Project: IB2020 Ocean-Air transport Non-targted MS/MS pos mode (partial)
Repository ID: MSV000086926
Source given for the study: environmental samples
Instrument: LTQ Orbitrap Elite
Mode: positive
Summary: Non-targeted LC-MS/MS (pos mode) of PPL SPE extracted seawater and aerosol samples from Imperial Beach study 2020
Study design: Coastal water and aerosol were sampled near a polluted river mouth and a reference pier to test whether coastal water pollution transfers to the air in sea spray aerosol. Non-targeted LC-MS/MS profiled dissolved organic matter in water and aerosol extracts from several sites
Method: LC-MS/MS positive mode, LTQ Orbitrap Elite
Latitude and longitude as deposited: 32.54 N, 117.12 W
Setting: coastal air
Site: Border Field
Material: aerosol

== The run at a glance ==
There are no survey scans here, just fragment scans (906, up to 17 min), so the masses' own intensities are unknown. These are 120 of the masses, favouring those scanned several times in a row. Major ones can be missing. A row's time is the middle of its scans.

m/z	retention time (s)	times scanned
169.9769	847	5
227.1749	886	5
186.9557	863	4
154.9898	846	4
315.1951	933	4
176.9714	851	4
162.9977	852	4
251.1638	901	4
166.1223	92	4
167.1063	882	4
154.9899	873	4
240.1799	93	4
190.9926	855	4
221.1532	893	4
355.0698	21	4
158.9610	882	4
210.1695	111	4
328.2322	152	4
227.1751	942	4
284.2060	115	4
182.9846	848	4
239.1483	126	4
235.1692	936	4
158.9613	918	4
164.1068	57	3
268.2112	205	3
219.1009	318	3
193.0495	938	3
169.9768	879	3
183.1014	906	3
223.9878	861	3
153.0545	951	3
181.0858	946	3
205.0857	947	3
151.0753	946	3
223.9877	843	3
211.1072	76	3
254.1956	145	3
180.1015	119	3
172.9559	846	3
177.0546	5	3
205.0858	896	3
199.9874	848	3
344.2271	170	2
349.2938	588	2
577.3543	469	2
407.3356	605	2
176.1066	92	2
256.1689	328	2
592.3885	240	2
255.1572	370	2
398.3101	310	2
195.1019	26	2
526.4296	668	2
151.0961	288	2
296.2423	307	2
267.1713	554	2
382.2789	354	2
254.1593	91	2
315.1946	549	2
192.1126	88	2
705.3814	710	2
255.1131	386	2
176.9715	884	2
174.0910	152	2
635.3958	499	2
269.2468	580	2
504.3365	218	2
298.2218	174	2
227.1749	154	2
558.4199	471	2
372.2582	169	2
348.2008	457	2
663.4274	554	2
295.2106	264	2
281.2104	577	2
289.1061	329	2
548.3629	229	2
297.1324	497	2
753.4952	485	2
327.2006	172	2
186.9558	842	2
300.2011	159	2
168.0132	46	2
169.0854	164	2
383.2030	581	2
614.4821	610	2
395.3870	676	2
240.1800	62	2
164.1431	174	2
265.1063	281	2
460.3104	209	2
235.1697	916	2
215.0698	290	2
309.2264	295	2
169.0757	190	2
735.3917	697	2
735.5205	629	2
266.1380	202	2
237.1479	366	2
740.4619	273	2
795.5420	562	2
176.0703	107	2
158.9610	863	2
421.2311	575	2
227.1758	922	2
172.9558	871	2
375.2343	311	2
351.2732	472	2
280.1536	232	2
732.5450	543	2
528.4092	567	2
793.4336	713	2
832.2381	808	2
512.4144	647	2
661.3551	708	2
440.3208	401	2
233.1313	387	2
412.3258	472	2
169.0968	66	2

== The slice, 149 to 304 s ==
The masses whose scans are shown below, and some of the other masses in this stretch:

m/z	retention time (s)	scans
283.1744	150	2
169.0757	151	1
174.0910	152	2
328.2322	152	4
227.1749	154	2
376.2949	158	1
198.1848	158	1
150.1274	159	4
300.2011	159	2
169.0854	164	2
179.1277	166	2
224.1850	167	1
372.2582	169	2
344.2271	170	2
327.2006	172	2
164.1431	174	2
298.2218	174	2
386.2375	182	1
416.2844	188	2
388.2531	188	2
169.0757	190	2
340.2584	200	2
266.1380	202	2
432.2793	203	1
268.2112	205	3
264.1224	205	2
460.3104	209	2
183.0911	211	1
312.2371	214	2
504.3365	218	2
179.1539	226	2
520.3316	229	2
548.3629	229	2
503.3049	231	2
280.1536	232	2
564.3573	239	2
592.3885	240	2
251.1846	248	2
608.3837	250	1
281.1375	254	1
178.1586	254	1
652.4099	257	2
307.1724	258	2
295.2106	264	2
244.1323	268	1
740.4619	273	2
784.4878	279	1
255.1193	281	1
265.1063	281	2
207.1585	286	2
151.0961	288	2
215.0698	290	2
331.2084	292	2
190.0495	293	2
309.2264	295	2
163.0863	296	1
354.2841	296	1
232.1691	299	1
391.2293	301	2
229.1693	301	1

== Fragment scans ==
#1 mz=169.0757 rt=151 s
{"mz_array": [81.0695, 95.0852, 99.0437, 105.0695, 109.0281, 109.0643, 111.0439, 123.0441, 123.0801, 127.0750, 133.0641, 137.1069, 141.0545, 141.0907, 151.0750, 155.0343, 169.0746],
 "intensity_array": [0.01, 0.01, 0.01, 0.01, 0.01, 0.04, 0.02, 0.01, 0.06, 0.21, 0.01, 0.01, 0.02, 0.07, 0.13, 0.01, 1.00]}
Fragments with one fitting formula: 95.0852 C7H11+, 81.0695 C6H9+.

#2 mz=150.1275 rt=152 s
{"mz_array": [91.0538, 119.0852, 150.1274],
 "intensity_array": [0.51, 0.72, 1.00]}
Ion formula C10H16N+; adduct and structure open. Estimated probability 1.00. Likely class: Benzene and substituted derivatives.
Fragment ions:
- 91.0538 C7H7+
- 119.0852 C9H11+
- 150.1274 C10H16N+ (precursor)

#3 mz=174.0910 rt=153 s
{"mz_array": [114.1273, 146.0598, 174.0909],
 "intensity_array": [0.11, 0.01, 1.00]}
Ion formula C11H12NO+; adduct and structure open. This scan alone may not settle the call.

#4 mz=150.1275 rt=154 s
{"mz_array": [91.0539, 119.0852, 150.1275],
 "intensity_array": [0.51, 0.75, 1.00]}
Ion formula C10H16N+; adduct and structure open. Estimated probability 1.00. Likely class: Benzene and substituted derivatives.
Fragment ions:
- 91.0539 C7H7+
- 119.0852 C9H11+
- 150.1275 C10H16N+ (precursor)

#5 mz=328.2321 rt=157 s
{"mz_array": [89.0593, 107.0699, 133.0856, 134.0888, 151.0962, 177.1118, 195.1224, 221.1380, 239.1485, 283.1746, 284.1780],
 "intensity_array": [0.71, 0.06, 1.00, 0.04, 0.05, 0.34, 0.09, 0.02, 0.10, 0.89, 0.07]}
Ion C14H34NO7+, likely [M+NH4]+ of C14H30O7; structure open. Estimated probability 0.90. Likely class: Organooxygen compounds.
Structure candidates for C14H30O7 [M+NH4]+, most likely first:
- CCOCCOCCOCCOCCOCCOCCO (61%)
- none of these (39%)
Fragment ions:
- 89.0593 C4H9O2+
- 107.0699 C4H11O3+
- 133.0856 C6H13O3+
- 151.0962 C6H15O4+
- 177.1118 C8H17O4+
- 195.1224 C8H19O5+
- 239.1485 C10H23O6+
- 283.1746 C12H27O7+

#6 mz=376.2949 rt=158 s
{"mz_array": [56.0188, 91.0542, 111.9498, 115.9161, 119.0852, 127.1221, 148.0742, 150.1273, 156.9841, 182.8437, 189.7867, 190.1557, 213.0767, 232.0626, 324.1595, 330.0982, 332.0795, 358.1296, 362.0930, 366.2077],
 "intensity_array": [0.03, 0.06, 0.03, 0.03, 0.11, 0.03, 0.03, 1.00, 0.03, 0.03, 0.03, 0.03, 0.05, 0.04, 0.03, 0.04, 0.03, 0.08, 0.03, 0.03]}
Ion C22H38N3O2+, likely [M+H]+ of C22H37N3O2; structure open. This scan alone may not settle the call. Estimated probability 0.80.
Fragment ions:
- 91.0542 C7H7+
- 119.0852 C9H11+
- 150.1273 C10H16N+

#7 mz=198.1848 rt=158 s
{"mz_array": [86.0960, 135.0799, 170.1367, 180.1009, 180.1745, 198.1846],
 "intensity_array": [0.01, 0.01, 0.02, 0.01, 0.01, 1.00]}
Best ion formula, uncertain: C12H24NO+. This scan alone may not settle the call.

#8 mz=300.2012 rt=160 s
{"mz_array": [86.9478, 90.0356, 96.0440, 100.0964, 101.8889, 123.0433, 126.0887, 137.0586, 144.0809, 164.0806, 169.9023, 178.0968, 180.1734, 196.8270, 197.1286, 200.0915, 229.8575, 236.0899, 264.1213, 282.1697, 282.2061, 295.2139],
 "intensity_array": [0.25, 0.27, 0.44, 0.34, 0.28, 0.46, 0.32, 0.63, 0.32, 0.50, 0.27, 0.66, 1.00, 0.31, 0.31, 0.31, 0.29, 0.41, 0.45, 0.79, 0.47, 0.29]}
Ion formula C12H30NO7+; adduct and structure open. This scan alone may not settle the call.

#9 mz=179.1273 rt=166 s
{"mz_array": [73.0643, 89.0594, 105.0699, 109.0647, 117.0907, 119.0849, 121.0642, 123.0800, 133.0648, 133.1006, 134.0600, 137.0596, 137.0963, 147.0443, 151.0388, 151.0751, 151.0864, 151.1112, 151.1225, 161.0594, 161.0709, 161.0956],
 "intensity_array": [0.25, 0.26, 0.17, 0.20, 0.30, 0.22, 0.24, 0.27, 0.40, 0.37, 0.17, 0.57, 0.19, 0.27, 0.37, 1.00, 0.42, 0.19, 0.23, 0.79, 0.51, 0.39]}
Ion formula C8H19O4+; adduct and structure open.

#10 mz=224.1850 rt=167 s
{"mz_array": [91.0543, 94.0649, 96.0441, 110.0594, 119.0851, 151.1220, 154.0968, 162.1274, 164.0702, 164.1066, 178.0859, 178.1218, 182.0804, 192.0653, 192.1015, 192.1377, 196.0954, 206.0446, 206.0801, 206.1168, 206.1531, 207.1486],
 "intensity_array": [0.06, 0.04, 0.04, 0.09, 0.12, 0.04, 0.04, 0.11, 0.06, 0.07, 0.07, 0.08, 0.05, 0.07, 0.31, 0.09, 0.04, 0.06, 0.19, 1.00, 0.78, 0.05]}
Not annotated.

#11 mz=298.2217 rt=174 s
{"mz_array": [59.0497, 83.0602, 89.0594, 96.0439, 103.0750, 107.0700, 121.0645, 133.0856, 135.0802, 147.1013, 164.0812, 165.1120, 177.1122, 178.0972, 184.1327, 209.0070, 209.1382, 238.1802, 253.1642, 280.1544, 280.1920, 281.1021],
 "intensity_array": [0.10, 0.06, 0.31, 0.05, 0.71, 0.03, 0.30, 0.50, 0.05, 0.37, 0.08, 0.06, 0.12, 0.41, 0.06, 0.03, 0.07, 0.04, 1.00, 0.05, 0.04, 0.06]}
Ion C13H32NO6+, likely [M+NH4]+ of C13H28O6; structure open. Estimated probability 0.89. Likely class: Organooxygen compounds.
Fragment ions:
- 59.0497 C3H7O+
- 89.0594 C4H9O2+
- 103.0750 C5H11O2+
- 121.0645 C8H9O+
- 133.0856 C6H13O3+
- 135.0802 C9H11O+
- 147.1013 C7H15O3+
- 165.1120 C7H17O4+
- 184.1327 C10H18NO2+
- 209.1382 C9H21O5+
- 253.1642 C11H25O6+

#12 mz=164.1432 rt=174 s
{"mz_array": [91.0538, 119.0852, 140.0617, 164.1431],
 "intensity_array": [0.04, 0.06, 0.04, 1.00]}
Ion formula C11H18N+; adduct and structure open. Estimated probability 1.00.
Fragment ions:
- 91.0538 C7H7+
- 119.0852 C9H11+
- 164.1431 C11H18N+ (precursor)

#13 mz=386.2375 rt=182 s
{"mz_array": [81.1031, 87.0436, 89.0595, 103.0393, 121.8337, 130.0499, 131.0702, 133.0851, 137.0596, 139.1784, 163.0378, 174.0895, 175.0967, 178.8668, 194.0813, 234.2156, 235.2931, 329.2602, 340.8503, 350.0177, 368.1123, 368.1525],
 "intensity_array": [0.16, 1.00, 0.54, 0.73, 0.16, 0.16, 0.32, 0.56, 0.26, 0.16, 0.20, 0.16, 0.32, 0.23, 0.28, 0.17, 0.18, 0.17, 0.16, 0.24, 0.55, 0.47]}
Best ion formula, uncertain: C16H36NO9+. Estimated probability 0.58.
Fragment ions:
- 87.0436 C4H7O2+
- 89.0595 C4H9O2+
- 103.0393 C4H7O3+
- 130.0499 C5H8NO3+
- 131.0702 C6H11O3+
- 133.0851 C6H13O3+
- 137.0596 C8H9O2+
- 163.0378 C9H7O3+
- 175.0967 C8H15O4+
- 194.0813 C10H12NO3+

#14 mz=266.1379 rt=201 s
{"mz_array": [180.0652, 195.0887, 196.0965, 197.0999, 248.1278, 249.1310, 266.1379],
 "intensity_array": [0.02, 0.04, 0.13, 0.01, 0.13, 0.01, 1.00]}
Ion formula C14H20NO4+; adduct and structure open. Estimated probability 0.99.
Fragment ions:
- 180.0652 C9H10NO3+
- 195.0887 C10H13NO3+•
- 196.0965 C10H14NO3+
- 248.1278 C14H18NO3+
- 266.1379 C14H20NO4+ (precursor)

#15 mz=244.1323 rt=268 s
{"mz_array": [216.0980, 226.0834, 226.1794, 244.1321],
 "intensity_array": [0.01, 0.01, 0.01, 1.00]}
Ion formula C15H18NO2+; adduct and structure open. This scan alone may not settle the call.

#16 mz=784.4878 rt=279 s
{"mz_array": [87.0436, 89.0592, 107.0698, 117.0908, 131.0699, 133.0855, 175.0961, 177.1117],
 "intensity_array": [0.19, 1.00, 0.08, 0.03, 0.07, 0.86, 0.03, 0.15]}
Likely HO-PEG17-OH, OCCOCCOCCOCCOCCOCCOCCOCCOCCOCCOCCOCCOCCOCCOCCOCCOCCO (C34H70O18, [M+NH4]+). Estimated probability 0.87. Likely class: Organooxygen compounds.
Structure candidates for C34H70O18 [M+NH4]+, most likely first:
- HO-PEG17-OH, OCCOCCOCCOCCOCCOCCOCCOCCOCCOCCOCCOCCOCCOCCOCCOCCOCCO (87%)
- none of these (13%)
Fragment ions:
- 87.0436 C4H7O2+
- 89.0592 C4H9O2+ (*CCOCCO)
- 107.0698 C4H11O3+ (*OCCOCCO)
- 131.0699 C6H11O3+
- 133.0855 C6H13O3+ (*CCOCCOCCO)
- 177.1117 C8H17O4+ (*CCOCCOCCOCCO)

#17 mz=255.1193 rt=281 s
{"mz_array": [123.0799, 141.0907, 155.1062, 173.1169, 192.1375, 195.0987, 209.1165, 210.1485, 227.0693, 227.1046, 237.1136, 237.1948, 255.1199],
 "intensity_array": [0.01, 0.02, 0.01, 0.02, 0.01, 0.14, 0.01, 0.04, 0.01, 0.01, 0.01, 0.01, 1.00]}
Best ion formula, uncertain: C11H20NaO5+. Estimated probability 0.69.
Fragment ions:
- 123.0799 C8H11O+
- 141.0907 C8H13O2+
- 155.1062 C9H15O2+
- 173.1169 C9H17O3+
- 195.0987 C9H16NaO3+
- 255.1199 C11H20NaO5+ (precursor)

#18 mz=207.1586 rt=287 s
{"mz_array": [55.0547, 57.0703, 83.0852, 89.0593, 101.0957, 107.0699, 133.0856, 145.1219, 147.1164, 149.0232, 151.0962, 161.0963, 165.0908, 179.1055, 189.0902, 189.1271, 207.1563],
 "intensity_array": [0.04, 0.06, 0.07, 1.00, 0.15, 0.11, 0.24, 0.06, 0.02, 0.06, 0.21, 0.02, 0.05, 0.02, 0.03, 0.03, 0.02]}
Tentatively Triethylene glycol monobutyl ether, CCCCOCCOCCOCCO (C10H22O4, [M+H]+). Estimated probability 0.64. Likely class: Organooxygen compounds.
Structure candidates for C10H22O4 [M+H]+, most likely first:
- Triethylene glycol monobutyl ether, CCCCOCCOCCOCCO (64%)
- none of these (36%)
Fragment ions:
- 57.0703 C4H9+
- 83.0852 C6H11+
- 89.0593 C4H9O2+
- 101.0957 C6H13O+
- 107.0699 C4H11O3+
- 133.0856 C6H13O3+
- 145.1219 C8H17O2+
- 151.0962 C6H15O4+
- 207.1563 C10H23O4+ (precursor)

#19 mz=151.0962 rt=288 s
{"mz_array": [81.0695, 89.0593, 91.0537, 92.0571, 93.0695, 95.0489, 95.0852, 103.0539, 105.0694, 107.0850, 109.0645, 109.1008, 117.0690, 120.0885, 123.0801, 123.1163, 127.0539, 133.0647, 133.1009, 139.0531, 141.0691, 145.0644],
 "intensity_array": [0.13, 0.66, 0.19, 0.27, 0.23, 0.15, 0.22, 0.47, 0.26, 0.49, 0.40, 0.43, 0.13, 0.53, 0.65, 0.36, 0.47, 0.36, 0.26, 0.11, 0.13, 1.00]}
Ion formula C6H15O4+; adduct and structure open. Possibly formed in the source.

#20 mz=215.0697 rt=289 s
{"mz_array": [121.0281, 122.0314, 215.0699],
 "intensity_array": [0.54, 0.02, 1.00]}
Ion C13H11O3+, likely [M+H]+ of C13H10O3; structure open. Estimated probability 0.89.
Structure candidates for C13H10O3 [M+H]+, most likely first:
- Phenyl salicylate, O=C(Oc1ccccc1)c1ccccc1O (22%)
- 4,4'-Dihydroxybenzophenone, O=C(c1ccc(O)cc1)c1ccc(O)cc1 (4%)
- Diphenyl carbonate, O=C(Oc1ccccc1)Oc1ccccc1 (3%)
- none of these (71%)
Fragment ions:
- 121.0281 C7H5O2+
- 215.0699 C13H11O3+ (precursor)

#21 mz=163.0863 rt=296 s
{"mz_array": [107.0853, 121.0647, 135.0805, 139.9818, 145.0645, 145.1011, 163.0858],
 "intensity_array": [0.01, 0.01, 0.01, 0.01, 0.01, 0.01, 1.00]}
Ion formula C9H11N2O+; adduct and structure open.

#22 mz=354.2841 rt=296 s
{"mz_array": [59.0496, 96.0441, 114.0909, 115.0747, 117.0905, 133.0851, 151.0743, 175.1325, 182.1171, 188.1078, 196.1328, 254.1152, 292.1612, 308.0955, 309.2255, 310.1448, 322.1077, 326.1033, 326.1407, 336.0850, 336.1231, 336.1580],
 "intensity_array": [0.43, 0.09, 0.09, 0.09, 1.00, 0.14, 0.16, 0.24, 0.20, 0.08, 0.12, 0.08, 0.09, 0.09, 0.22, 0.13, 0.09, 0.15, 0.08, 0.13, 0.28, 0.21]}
Ion C17H40NO6+, likely [M+NH4]+ of C17H36O6; structure open. This scan alone may not settle the call. Estimated probability 0.88.
Structure candidates for C17H36O6 [M+NH4]+, most likely first:
- CCOCC(C)OCC(C)OCC(C)OCC(C)OCC(C)O (15%)
- CCOC(C)COC(C)COC(C)COC(C)COC(C)CO (11%)
- none of these (74%)
Fragment ions:
- 59.0496 C3H7O+
- 115.0747 C6H11O2+
- 117.0905 C6H13O2+
- 133.0851 C6H13O3+
- 151.0743 C9H11O2+
- 175.1325 C9H19O3+
- 182.1171 C10H16NO2+
- 309.2255 C15H33O6+

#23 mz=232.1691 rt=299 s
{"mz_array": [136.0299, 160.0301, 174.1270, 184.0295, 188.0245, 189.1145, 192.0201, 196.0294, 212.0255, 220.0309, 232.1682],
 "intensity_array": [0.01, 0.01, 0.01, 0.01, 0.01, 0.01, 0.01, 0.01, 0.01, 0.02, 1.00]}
Ion formula C15H22NO+; adduct and structure open. This scan alone may not settle the call.

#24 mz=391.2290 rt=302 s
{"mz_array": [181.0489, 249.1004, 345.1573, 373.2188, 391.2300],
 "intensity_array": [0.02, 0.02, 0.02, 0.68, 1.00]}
Best ion formula, uncertain: C17H36NaO8+. Estimated probability 0.52.
Fragment ions:
- 373.2188 C17H34NaO7+
- 391.2300 C17H36NaO8+ (precursor)

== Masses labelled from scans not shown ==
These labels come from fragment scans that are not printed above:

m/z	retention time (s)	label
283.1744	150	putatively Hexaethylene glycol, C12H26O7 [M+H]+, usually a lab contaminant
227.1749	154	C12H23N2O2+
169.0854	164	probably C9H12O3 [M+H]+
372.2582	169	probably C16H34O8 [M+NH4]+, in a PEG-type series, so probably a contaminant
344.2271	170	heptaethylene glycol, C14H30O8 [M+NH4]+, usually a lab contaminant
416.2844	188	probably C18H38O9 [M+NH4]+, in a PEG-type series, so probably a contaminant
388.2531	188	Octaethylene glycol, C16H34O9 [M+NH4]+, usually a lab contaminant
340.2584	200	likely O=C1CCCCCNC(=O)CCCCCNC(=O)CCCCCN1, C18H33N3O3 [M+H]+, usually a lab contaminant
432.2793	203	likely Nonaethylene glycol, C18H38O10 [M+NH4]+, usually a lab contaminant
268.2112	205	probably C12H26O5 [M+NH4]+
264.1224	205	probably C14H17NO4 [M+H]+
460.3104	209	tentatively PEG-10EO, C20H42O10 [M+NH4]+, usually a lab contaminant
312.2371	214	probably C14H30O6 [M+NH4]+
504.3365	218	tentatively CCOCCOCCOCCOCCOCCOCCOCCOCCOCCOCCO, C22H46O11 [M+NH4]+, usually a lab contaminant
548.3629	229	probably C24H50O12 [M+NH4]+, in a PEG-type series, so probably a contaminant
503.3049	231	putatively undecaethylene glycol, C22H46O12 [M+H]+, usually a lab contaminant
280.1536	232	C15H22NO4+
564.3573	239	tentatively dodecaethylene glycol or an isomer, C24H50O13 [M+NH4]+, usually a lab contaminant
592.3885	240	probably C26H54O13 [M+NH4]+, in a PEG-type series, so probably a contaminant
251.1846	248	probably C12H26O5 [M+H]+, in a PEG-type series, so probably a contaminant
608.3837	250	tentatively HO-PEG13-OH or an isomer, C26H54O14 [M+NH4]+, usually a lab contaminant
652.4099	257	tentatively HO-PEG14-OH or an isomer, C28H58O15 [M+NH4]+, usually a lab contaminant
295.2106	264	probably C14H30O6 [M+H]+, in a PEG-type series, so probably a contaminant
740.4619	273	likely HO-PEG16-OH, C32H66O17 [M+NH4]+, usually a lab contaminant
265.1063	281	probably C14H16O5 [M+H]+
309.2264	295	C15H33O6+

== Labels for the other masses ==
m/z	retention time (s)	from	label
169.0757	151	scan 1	not assigned
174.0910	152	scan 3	probably C11H12NO+
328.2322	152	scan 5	probably C14H30O7 [M+NH4]+, in a PEG-type series, so probably a contaminant
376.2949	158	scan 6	probably C22H37N3O2 [M+H]+
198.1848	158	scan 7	tentatively C12H24NO+
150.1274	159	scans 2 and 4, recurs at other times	C10H16N+ (perhaps background, or a peak's tail)
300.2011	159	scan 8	probably C12H30NO7+
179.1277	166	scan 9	probably C8H19O4+
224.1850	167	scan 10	not assigned
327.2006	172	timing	probably [M+H]+ of the molecule that gives 344.2271 (heptaethylene glycol), usually a lab contaminant
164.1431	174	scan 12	C11H18N+
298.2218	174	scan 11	probably C13H28O6 [M+NH4]+
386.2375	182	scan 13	tentatively C16H36NO9+
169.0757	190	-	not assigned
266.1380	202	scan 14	C14H20NO4+
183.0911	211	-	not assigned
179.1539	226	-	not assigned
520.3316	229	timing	probably [M+NH4]+ of the molecule that gives 503.3049 (putatively undecaethylene glycol), usually a lab contaminant
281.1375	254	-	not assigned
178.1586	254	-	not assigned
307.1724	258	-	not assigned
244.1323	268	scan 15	probably C15H18NO2+
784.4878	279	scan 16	likely HO-PEG17-OH, C34H70O18 [M+NH4]+, usually a lab contaminant
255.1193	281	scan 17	tentatively C11H20NaO5+
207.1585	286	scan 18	tentatively Triethylene glycol monobutyl ether, C10H22O4 [M+H]+, usually a lab contaminant
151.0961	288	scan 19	probably C6H15O4+
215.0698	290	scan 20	probably C13H10O3 [M+H]+
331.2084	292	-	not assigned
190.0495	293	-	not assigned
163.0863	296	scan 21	probably C9H11N2O+
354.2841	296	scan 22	probably C17H36O6 [M+NH4]+
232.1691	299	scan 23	probably C15H22NO+
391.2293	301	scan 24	tentatively C17H36NaO8+
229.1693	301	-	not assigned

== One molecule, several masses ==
- At 170 s, 2 masses probably come from one molecule, heptaethylene glycol (C14H30O8), usually a lab contaminant: 344.2271 [M+NH4]+ and 327.2006 [M+H]+.
- At 231 s, 2 masses probably come from one molecule, putatively undecaethylene glycol (C22H46O12), usually a lab contaminant: 503.3049 [M+H]+ and 520.3316 [M+NH4]+.